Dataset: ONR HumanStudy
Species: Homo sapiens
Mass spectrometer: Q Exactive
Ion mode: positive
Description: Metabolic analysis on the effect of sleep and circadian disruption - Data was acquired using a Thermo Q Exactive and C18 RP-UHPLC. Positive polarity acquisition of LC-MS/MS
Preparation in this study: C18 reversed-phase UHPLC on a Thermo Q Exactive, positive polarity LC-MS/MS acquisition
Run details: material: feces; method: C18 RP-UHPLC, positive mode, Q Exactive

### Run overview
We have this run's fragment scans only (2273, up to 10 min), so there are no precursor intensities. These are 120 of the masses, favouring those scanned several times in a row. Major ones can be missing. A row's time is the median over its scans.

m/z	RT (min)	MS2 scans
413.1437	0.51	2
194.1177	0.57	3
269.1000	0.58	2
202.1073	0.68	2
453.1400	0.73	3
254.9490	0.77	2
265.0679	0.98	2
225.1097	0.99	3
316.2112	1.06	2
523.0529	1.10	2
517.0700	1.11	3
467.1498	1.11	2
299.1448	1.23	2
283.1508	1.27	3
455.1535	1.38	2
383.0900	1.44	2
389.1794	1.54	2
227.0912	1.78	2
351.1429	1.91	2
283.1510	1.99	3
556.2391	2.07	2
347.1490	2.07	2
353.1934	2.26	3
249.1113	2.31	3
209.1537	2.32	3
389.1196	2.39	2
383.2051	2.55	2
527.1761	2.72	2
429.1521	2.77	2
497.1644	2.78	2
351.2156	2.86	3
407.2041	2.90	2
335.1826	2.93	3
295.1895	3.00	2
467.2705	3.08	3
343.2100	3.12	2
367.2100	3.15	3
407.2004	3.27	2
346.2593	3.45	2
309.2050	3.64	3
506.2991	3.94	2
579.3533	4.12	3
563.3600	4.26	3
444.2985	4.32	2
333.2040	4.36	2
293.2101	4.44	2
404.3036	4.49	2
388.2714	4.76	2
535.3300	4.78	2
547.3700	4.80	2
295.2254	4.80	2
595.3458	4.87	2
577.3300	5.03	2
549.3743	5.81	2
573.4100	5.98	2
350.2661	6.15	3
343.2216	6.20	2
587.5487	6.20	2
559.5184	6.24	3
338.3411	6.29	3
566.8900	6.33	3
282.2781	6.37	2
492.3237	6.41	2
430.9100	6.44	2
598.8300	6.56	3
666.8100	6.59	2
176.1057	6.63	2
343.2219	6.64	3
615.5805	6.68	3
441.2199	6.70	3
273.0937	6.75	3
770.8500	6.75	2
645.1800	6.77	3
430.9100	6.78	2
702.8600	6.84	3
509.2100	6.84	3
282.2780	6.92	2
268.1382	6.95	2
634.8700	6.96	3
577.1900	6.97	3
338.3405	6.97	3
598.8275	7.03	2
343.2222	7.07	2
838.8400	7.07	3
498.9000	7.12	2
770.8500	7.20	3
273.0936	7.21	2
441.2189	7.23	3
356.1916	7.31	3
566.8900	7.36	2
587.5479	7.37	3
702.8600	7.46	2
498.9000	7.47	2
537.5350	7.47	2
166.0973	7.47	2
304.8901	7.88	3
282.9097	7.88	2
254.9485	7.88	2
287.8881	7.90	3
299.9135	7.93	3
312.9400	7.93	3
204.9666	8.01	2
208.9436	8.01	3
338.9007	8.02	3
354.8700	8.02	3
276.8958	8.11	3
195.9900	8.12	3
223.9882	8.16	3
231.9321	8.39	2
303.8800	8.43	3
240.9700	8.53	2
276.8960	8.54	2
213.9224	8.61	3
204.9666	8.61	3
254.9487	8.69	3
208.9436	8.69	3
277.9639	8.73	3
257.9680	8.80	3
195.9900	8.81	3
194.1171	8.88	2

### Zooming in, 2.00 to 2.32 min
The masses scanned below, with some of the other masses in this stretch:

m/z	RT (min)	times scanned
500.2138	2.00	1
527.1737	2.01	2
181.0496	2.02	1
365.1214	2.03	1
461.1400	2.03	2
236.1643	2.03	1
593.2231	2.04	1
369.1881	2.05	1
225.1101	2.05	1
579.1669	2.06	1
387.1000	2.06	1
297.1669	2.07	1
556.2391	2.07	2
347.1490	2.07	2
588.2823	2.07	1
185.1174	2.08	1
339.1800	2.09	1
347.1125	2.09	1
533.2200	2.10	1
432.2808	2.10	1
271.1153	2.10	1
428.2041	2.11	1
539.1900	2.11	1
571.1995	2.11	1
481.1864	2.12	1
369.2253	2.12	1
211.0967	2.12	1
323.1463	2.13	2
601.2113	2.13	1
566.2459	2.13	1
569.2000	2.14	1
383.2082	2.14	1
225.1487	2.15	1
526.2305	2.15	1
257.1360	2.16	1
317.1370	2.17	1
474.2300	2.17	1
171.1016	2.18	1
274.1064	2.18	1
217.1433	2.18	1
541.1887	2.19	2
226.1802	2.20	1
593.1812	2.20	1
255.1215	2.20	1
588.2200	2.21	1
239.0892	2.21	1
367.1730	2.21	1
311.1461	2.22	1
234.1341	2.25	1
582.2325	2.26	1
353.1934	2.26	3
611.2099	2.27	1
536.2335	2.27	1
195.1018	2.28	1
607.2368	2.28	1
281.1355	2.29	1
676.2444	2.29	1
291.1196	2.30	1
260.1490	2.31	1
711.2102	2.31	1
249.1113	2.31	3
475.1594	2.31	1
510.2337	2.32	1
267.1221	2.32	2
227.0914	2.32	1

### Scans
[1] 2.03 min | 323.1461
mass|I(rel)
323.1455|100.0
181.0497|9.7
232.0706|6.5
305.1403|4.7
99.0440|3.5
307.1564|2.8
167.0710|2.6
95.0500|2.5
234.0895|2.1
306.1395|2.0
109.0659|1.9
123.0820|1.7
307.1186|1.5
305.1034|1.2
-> Ion formula probably C15H24NaO6+. Estimated probability 0.63.
Peak assignments:
  95.0500: C6H7O+
  99.0440: C5H7O2+
  109.0659: C7H9O+
  167.0710: C9H11O3+
  181.0497: C9H9O4+
  323.1455: C15H24NaO6+ (precursor)

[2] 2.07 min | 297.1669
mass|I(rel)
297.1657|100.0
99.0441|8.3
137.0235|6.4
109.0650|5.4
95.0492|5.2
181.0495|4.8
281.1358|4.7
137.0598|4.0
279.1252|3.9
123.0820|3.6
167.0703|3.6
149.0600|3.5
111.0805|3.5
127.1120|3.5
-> Ion formula probably C14H26NaO5+.

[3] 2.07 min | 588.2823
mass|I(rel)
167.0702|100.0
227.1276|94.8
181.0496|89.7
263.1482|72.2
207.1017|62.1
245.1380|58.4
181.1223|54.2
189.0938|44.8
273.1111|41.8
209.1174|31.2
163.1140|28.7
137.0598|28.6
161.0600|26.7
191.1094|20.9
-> Ion formula probably C24H46NO15+. This scan alone may not settle the call. Estimated probability 0.89.
Peak assignments:
  137.0598: C8H9O2+
  161.0600: C10H9O2+
  167.0702: C9H11O3+
  181.0496: C9H9O4+
  181.1223: C11H17O2+
  207.1017: C12H15O3+
  209.1174: C12H17O3+
  227.1276: C12H19O4+
  245.1380: C12H21O5+
  263.1482: C12H23O6+
  273.1111: C16H17O4+

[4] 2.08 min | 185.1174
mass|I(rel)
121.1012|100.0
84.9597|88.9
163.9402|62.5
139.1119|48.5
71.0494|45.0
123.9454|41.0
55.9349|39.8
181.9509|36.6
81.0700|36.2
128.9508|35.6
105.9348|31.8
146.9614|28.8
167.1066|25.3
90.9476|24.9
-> Ion formula C10H17O3+; adduct and structure open. This scan alone may not settle the call. Much of the strong signal is not assigned to this ion.

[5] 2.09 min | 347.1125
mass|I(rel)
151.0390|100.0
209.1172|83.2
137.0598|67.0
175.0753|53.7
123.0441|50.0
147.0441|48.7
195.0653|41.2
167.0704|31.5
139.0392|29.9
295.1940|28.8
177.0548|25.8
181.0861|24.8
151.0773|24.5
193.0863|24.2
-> Likely formula C18H18O7 ([M+H]+, ion C18H19O7+). Estimated probability 0.74.
Peak assignments:
  123.0441: C7H7O2+
  137.0598: C8H9O2+
  139.0392: C7H7O3+
  147.0441: C9H7O2+
  151.0390: C8H7O3+
  167.0704: C9H11O3+
  175.0753: C11H11O2+
  177.0548: C10H9O3+
  181.0861: C10H13O3+
  193.0863: C11H13O3+
  195.0653: C10H11O4+

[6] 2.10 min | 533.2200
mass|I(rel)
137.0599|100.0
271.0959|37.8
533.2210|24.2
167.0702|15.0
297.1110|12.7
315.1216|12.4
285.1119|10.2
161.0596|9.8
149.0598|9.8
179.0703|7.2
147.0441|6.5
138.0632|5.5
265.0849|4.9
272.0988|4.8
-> Likely formula C22H38O13 ([M+Na]+, ion C22H38NaO13+). Another ion of the same compound would help confirm this. Estimated probability 0.81.
Peak assignments:
  137.0599: C8H9O2+
  147.0441: C9H7O2+
  149.0598: C9H9O2+
  161.0596: C10H9O2+
  167.0702: C9H11O3+
  179.0703: C10H11O3+
  533.2210: C22H38NaO13+ (precursor)

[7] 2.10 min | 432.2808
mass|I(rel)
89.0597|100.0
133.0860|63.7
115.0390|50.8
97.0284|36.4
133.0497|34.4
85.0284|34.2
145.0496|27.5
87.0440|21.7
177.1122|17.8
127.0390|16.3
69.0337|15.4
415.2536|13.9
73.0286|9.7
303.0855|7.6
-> [M+NH4]+ of C18H38O10; best candidate, uncertain: Nonaethylene glycol, OCCOCCOCCOCCOCCOCCOCCOCCOCCO. Estimated probability 0.68. Likely class: Organooxygen compounds.
Peak assignments:
  69.0337: C4H5O+
  73.0286: C3H5O2+
  85.0284: C4H5O2+
  87.0440: C4H7O2+
  89.0597: C4H9O2+
  97.0284: C5H5O2+
  115.0390: C5H7O3+
  127.0390: C6H7O3+
  133.0497: C5H9O4+
  133.0860: C6H13O3+
  145.0496: C6H9O4+
  177.1122: C8H17O4+
  415.2536: C18H39O10+
Possible structures for C18H38O10 [M+NH4]+ (probability):
  Nonaethylene glycol, OCCOCCOCCOCCOCCOCCOCCOCCOCCO, p=68%
  not listed, p=32%

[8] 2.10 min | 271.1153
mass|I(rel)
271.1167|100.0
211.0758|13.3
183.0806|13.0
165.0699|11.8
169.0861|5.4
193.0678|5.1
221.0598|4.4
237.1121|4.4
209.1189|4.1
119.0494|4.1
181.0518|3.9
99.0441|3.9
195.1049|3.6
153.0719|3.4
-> Ion formula C11H20NaO6+; adduct and structure open. Another ion of the same compound would help confirm this.

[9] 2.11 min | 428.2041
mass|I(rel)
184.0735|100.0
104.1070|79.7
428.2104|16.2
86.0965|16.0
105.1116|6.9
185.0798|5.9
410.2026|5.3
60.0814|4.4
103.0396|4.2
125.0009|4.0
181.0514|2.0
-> Probably LPC 9:1;O2, C17H34NO9P, as [M+H]+. Estimated probability 0.76.
Peak assignments:
  60.0814: C3H10N+
  86.0965: C5H12N+
  103.0396: C4H7O3+
  104.1070: C5H14NO+
  184.0735: C5H15NO4P+

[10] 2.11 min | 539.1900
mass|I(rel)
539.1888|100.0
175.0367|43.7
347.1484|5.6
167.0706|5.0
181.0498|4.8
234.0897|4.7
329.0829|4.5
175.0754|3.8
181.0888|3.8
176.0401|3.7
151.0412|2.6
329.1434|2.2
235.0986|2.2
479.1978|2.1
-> Tentatively COc1cc(C(O)C(CO)Oc2ccc(C(O)C(CO)c3ccc(O)c(OC)c3)cc2OC)ccc1O or a related isomer (C27H32O10, [M+Na]+). Another ion of the same compound would help confirm this. Estimated probability 0.51.
Peak assignments:
  167.0706: C9H11O3+
  175.0367: C8H8NaO3+
  175.0754: C11H11O2+
  181.0498: C9H9O4+
  235.0986: C13H15O4+
  329.0829: C12H18NaO9+
  329.1434: C12H25O10+
  539.1888: C27H32NaO10+ (precursor)

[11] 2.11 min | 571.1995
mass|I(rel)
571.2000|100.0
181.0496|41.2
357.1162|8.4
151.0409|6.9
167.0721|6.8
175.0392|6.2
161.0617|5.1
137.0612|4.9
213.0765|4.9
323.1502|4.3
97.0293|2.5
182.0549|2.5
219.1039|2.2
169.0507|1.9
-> Likely formula C24H36O14 ([M+Na]+, ion C24H36NaO14+). Another ion of the same compound would help confirm this. Estimated probability 0.91.
Peak assignments:
  97.0293: C5H5O2+
  137.0612: C8H9O2+
  169.0507: C8H9O4+
  175.0392: C10H7O3+
  181.0496: C9H9O4+
  213.0765: C10H13O5+
  323.1502: C17H23O6+
  571.2000: C24H36NaO14+ (precursor)

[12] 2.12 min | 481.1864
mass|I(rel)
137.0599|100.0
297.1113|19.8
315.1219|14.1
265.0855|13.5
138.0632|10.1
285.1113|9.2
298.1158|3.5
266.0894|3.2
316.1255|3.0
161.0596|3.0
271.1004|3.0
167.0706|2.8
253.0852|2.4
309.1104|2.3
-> Comes out with scan 10, and the two masses fit one molecule, C27H32O10, as [M+Na]+ there and [M+H-2H2O]+ here. So this ion is probably C27H29O8+.
Peak assignments:
  137.0599: C8H9O2+
  265.0855: C17H13O3+
  285.1113: C17H17O4+
  297.1113: C18H17O4+
  315.1219: C18H19O5+

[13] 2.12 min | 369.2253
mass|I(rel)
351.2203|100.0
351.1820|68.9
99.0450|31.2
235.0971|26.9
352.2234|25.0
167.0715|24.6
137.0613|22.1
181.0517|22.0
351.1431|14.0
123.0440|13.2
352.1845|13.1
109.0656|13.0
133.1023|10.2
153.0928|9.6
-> Formula: undetermined. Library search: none.

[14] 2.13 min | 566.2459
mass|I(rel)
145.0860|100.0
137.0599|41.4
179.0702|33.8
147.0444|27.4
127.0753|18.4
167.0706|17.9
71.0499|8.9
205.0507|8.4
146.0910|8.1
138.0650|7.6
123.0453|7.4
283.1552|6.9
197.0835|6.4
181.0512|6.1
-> Elutes with scan 11, and together they fit one molecule, C24H36O14, as [M+Na]+ there and [M+NH4]+ here. The ion is then C24H40NO14+.
Peak assignments:
  71.0499: C4H7O+
  123.0453: C7H7O2+
  127.0753: C7H11O2+
  137.0599: C8H9O2+
  145.0860: C7H13O3+
  147.0444: C9H7O2+
  167.0706: C9H11O3+
  179.0702: C10H11O3+
  181.0512: C9H9O4+
  205.0507: C11H9O4+
  283.1552: C15H23O5+

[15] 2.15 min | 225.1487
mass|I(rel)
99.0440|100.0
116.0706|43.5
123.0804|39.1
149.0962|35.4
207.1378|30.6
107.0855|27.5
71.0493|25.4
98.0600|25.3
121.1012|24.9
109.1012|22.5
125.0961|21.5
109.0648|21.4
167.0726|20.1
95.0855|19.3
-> Likely formula C13H20O3 ([M+H]+, ion C13H21O3+). Estimated probability 0.85.
Peak assignments:
  71.0493: C4H7O+
  95.0855: C7H11+
  99.0440: C5H7O2+
  107.0855: C8H11+
  109.0648: C7H9O+
  109.1012: C8H13+
  121.1012: C9H13+
  123.0804: C8H11O+
  149.0962: C10H13O+
  207.1378: C13H19O2+

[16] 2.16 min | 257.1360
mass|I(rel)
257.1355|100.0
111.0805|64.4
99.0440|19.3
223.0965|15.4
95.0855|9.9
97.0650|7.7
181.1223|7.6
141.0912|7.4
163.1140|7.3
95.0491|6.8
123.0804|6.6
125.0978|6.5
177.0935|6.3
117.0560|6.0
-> Likely formula C11H22O5 ([M+Na]+, ion C11H22NaO5+). Another ion of the same compound would help confirm this. Estimated probability 0.71.
Peak assignments:
  95.0491: C6H7O+
  95.0855: C7H11+
  97.0650: C6H9O+
  99.0440: C5H7O2+
  111.0805: C7H11O+
  117.0560: C5H9O3+
  123.0804: C8H11O+
  141.0912: C8H13O2+
  181.1223: C11H17O2+
  257.1355: C11H22NaO5+ (precursor)

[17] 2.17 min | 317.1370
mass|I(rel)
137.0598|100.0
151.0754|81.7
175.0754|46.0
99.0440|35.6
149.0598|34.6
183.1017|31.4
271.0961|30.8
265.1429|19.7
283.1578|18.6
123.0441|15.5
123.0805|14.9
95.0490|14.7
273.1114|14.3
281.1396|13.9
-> Likely formula C18H20O5 ([M+H]+, ion C18H21O5+). Estimated probability 0.91.
Peak assignments:
  95.0490: C6H7O+
  99.0440: C5H7O2+
  123.0441: C7H7O2+
  123.0805: C8H11O+
  137.0598: C8H9O2+
  149.0598: C9H9O2+
  151.0754: C9H11O2+
  175.0754: C11H11O2+
  183.1017: C10H15O3+
  271.0961: C16H15O4+
  273.1114: C16H17O4+

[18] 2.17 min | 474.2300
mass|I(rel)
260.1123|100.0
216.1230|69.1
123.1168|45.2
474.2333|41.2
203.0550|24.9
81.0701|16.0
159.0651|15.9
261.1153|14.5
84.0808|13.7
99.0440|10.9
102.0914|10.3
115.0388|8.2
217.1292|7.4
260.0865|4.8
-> Ion formula probably C22H36NO10+. Estimated probability 0.70.
Peak assignments:
  81.0701: C6H9+
  84.0808: C5H10N+
  99.0440: C5H7O2+
  102.0914: C5H12NO+
  115.0388: C5H7O3+
  123.1168: C9H15+
  159.0651: C7H11O4+
  203.0550: C8H11O6+
  216.1230: C10H18NO4+
  260.1123: C11H18NO6+
  474.2333: C22H36NO10+ (precursor)

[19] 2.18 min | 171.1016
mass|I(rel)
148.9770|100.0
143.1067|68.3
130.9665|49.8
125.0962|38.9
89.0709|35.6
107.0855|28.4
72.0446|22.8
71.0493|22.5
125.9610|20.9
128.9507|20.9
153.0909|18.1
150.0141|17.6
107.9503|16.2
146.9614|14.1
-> Ion formula probably C9H15O3+. Another ion of the same compound would help confirm this. Much of the strong signal is not assigned to this ion.

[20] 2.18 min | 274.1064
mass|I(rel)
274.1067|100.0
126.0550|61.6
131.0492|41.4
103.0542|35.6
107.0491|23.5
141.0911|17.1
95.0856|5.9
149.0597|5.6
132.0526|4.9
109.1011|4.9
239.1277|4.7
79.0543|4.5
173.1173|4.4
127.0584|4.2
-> Fragments with one fitting formula: 109.1011 C8H13+, 103.0542 C8H7+, 95.0856 C7H11+, 79.0543 C6H7+. Formula: undetermined. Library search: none.

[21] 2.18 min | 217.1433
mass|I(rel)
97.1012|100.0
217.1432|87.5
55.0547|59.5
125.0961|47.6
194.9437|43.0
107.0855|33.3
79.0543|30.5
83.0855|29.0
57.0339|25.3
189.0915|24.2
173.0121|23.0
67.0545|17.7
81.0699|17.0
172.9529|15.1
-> A weak lead: MG 8:0;O, C11H22O5, [M+H-H2O]+. Estimated probability 0.73.
Peak assignments:
  55.0547: C4H7+
  57.0339: C3H5O+
  67.0545: C5H7+
  79.0543: C6H7+
  81.0699: C6H9+
  83.0855: C6H11+
  97.1012: C7H13+
  107.0855: C8H11+
  217.1432: C11H21O4+ (precursor)

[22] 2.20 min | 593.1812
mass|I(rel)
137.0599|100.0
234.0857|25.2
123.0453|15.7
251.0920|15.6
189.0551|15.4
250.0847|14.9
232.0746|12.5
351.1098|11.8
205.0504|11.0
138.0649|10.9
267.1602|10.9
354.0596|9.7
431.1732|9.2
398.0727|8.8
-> Likely formula C26H34O14 ([M+Na]+, ion C26H34NaO14+). This scan alone may not settle the call. Estimated probability 0.75.
Peak assignments:
  123.0453: C7H7O2+
  137.0599: C8H9O2+
  189.0551: C11H9O3+
  205.0504: C11H9O4+
  251.0920: C13H15O5+
  267.1602: C15H23O4+
  351.1098: C17H19O8+

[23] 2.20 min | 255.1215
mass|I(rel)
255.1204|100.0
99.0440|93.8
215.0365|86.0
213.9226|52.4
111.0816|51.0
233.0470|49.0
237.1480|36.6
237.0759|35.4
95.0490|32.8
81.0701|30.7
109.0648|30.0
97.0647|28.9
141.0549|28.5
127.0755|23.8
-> Ion formula C13H19O5+; adduct and structure open. Another ion of the same compound would help confirm this. Estimated probability 0.95.
Peak assignments:
  81.0701: C6H9+
  95.0490: C6H7O+
  97.0647: C6H9O+
  99.0440: C5H7O2+
  109.0648: C7H9O+
  111.0816: C7H11O+
  127.0755: C7H11O2+
  141.0549: C7H9O3+
  255.1204: C13H19O5+ (precursor)

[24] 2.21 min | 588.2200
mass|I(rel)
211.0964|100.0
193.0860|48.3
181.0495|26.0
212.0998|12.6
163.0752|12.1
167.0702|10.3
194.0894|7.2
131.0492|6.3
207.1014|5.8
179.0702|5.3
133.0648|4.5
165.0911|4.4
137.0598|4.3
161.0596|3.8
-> Ion formula probably C24H39NNaO14+. Another ion of the same compound would help confirm this. Estimated probability 0.59.
Peak assignments:
  131.0492: C9H7O+
  133.0648: C9H9O+
  137.0598: C8H9O2+
  163.0752: C10H11O2+
  165.0911: C10H13O2+
  167.0702: C9H11O3+
  179.0702: C10H11O3+
  181.0495: C9H9O4+
  193.0860: C11H13O3+
  207.1014: C12H15O3+
  211.0964: C11H15O4+

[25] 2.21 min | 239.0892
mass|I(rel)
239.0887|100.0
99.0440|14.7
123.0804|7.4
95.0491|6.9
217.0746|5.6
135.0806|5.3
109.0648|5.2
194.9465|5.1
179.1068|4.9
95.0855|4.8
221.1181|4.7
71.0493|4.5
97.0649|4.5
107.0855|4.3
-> Likely formula C10H16O5 ([M+Na]+, ion C10H16NaO5+). Estimated probability 0.81.
Peak assignments:
  71.0493: C4H7O+
  95.0491: C6H7O+
  95.0855: C7H11+
  97.0649: C6H9O+
  99.0440: C5H7O2+
  107.0855: C8H11+
  109.0648: C7H9O+
  123.0804: C8H11O+
  135.0806: C9H11O+
  239.0887: C10H16NaO5+ (precursor)

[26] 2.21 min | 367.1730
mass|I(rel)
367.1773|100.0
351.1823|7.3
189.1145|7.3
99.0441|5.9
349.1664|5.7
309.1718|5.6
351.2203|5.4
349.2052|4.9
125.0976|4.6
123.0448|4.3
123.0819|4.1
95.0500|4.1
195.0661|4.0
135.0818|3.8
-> Fragments with one fitting formula: 123.0819 C8H11O+. Formula: undetermined. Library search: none.

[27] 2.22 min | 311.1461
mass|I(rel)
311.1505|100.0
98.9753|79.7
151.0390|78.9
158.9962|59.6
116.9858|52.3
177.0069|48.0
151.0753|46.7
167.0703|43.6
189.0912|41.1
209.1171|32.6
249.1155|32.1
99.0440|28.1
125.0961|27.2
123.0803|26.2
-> Formula: undetermined. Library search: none.

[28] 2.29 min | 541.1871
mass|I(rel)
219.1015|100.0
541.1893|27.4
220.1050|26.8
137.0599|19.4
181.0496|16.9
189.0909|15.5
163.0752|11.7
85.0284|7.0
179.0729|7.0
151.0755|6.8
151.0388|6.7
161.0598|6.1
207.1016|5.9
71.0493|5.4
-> Likely formula C23H34O13 ([M+Na]+, ion C23H34NaO13+). This scan alone may not settle the call. Estimated probability 0.92.
Peak assignments:
  71.0493: C4H7O+
  85.0284: C4H5O2+
  137.0599: C8H9O2+
  151.0388: C8H7O3+
  151.0755: C9H11O2+
  161.0598: C10H9O2+
  163.0752: C10H11O2+
  181.0496: C9H9O4+
  189.0909: C12H13O2+
  207.1016: C12H15O3+
  219.1015: C13H15O3+
  541.1893: C23H34NaO13+ (precursor)

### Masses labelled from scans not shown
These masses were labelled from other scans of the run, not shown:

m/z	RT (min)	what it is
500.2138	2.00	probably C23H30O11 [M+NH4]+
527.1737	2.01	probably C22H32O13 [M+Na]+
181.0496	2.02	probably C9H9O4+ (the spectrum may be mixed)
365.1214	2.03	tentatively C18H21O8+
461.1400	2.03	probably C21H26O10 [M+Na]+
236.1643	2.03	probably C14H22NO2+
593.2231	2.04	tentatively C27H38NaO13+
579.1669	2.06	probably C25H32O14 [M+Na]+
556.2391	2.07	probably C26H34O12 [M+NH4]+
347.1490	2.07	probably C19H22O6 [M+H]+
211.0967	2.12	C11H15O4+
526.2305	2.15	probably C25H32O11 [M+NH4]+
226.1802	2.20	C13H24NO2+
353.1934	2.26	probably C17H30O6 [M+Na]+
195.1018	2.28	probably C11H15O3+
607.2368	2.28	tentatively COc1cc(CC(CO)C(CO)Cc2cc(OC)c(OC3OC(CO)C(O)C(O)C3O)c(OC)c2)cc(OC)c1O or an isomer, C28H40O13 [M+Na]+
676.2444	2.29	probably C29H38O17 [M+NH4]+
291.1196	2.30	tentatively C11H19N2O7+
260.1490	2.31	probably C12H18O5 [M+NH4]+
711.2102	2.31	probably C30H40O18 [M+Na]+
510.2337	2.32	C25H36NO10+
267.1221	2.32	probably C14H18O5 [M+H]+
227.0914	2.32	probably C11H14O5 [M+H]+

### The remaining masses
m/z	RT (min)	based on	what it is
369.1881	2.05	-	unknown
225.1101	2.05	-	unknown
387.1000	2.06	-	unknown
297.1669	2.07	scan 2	tentatively C14H26NaO5+
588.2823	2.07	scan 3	tentatively C24H46NO15+
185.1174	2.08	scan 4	probably C10H17O3+ (the spectrum may be mixed)
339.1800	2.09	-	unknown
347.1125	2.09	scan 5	probably C18H18O7 [M+H]+
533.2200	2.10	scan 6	probably C22H38O13 [M+Na]+
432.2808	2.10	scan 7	tentatively Nonaethylene glycol, C18H38O10 [M+NH4]+, usually a lab contaminant
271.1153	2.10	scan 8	probably C11H20NaO6+
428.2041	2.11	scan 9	likely LPC 9:1;O2, C17H34NO9P [M+H]+
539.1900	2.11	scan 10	tentatively COc1cc(C(O)C(CO)Oc2ccc(C(O)C(CO)c3ccc(O)c(OC)c3)cc2OC)ccc1O or an isomer, C27H32O10 [M+Na]+
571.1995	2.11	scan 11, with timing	probably [M+Na]+ of the molecule that gives 566.2459 (C24H36O14)
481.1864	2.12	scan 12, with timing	probably [M+H-2H2O]+ of the molecule that gives 539.1900 (C27H32O10)
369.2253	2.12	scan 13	unknown
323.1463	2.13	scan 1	tentatively C15H24NaO6+
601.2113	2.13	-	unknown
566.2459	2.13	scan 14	probably C24H36O14 [M+NH4]+
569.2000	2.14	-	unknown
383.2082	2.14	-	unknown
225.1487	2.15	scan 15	probably C13H20O3 [M+H]+
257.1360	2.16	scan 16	probably C11H22O5 [M+Na]+
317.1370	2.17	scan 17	probably C18H20O5 [M+H]+
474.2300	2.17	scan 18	tentatively C22H36NO10+
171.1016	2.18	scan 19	tentatively C9H15O3+ (the spectrum may be mixed)
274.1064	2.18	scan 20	unknown
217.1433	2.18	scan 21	tentatively MG 8:0;O, C11H22O5 [M+H-H2O]+
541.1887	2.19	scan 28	probably C23H34O13 [M+Na]+
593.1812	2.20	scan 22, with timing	probably C26H34O14 [M+Na]+, though it may just be [M+2Na-H]+ of the molecule that gives 566.2459 (C24H36O14)
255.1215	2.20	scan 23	probably C13H19O5+
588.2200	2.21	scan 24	tentatively C24H39NNaO14+
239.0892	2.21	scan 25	probably C10H16O5 [M+Na]+
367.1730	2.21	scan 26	unknown
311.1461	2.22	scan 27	unknown
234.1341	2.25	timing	probably [M+NH4]+ of the molecule that gives 239.0892 (C10H16O5)
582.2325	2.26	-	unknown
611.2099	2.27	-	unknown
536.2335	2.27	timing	probably [M+NH4]+ of the molecule that gives 541.1887 (C23H34O13)
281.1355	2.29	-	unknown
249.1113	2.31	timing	probably [M+H-H2O]+ of the molecule that gives 267.1221 (C14H18O5)
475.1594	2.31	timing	probably [2M+Na]+ of the molecule that gives 227.0914 (C11H14O5)

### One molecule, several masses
- At 2.11 min, 2 masses probably come from one molecule, tentatively COc1cc(C(O)C(CO)Oc2ccc(C(O)C(CO)c3ccc(O)c(OC)c3)cc2OC)ccc1O or an isomer (C27H32O10): 539.1900 [M+Na]+ and 481.1864 [M+H-2H2O]+.
- At 2.13 min, 2 masses probably come from one molecule, C24H36O14: 566.2459 [M+NH4]+ and 571.1995 [M+Na]+.
- At 2.19 min, 2 masses probably come from one molecule, C23H34O13: 541.1887 [M+Na]+ and 536.2335 [M+NH4]+.
- At 2.21 min, 2 masses probably come from one molecule, C10H16O5: 239.0892 [M+Na]+ and 234.1341 [M+NH4]+.
- At 2.32 min, 2 masses probably come from one molecule, C14H18O5: 267.1221 [M+H]+ and 249.1113 [M+H-H2O]+.
- At 2.32 min, 2 masses probably come from one molecule, C11H14O5: 227.0914 [M+H]+ and 475.1594 [2M+Na]+.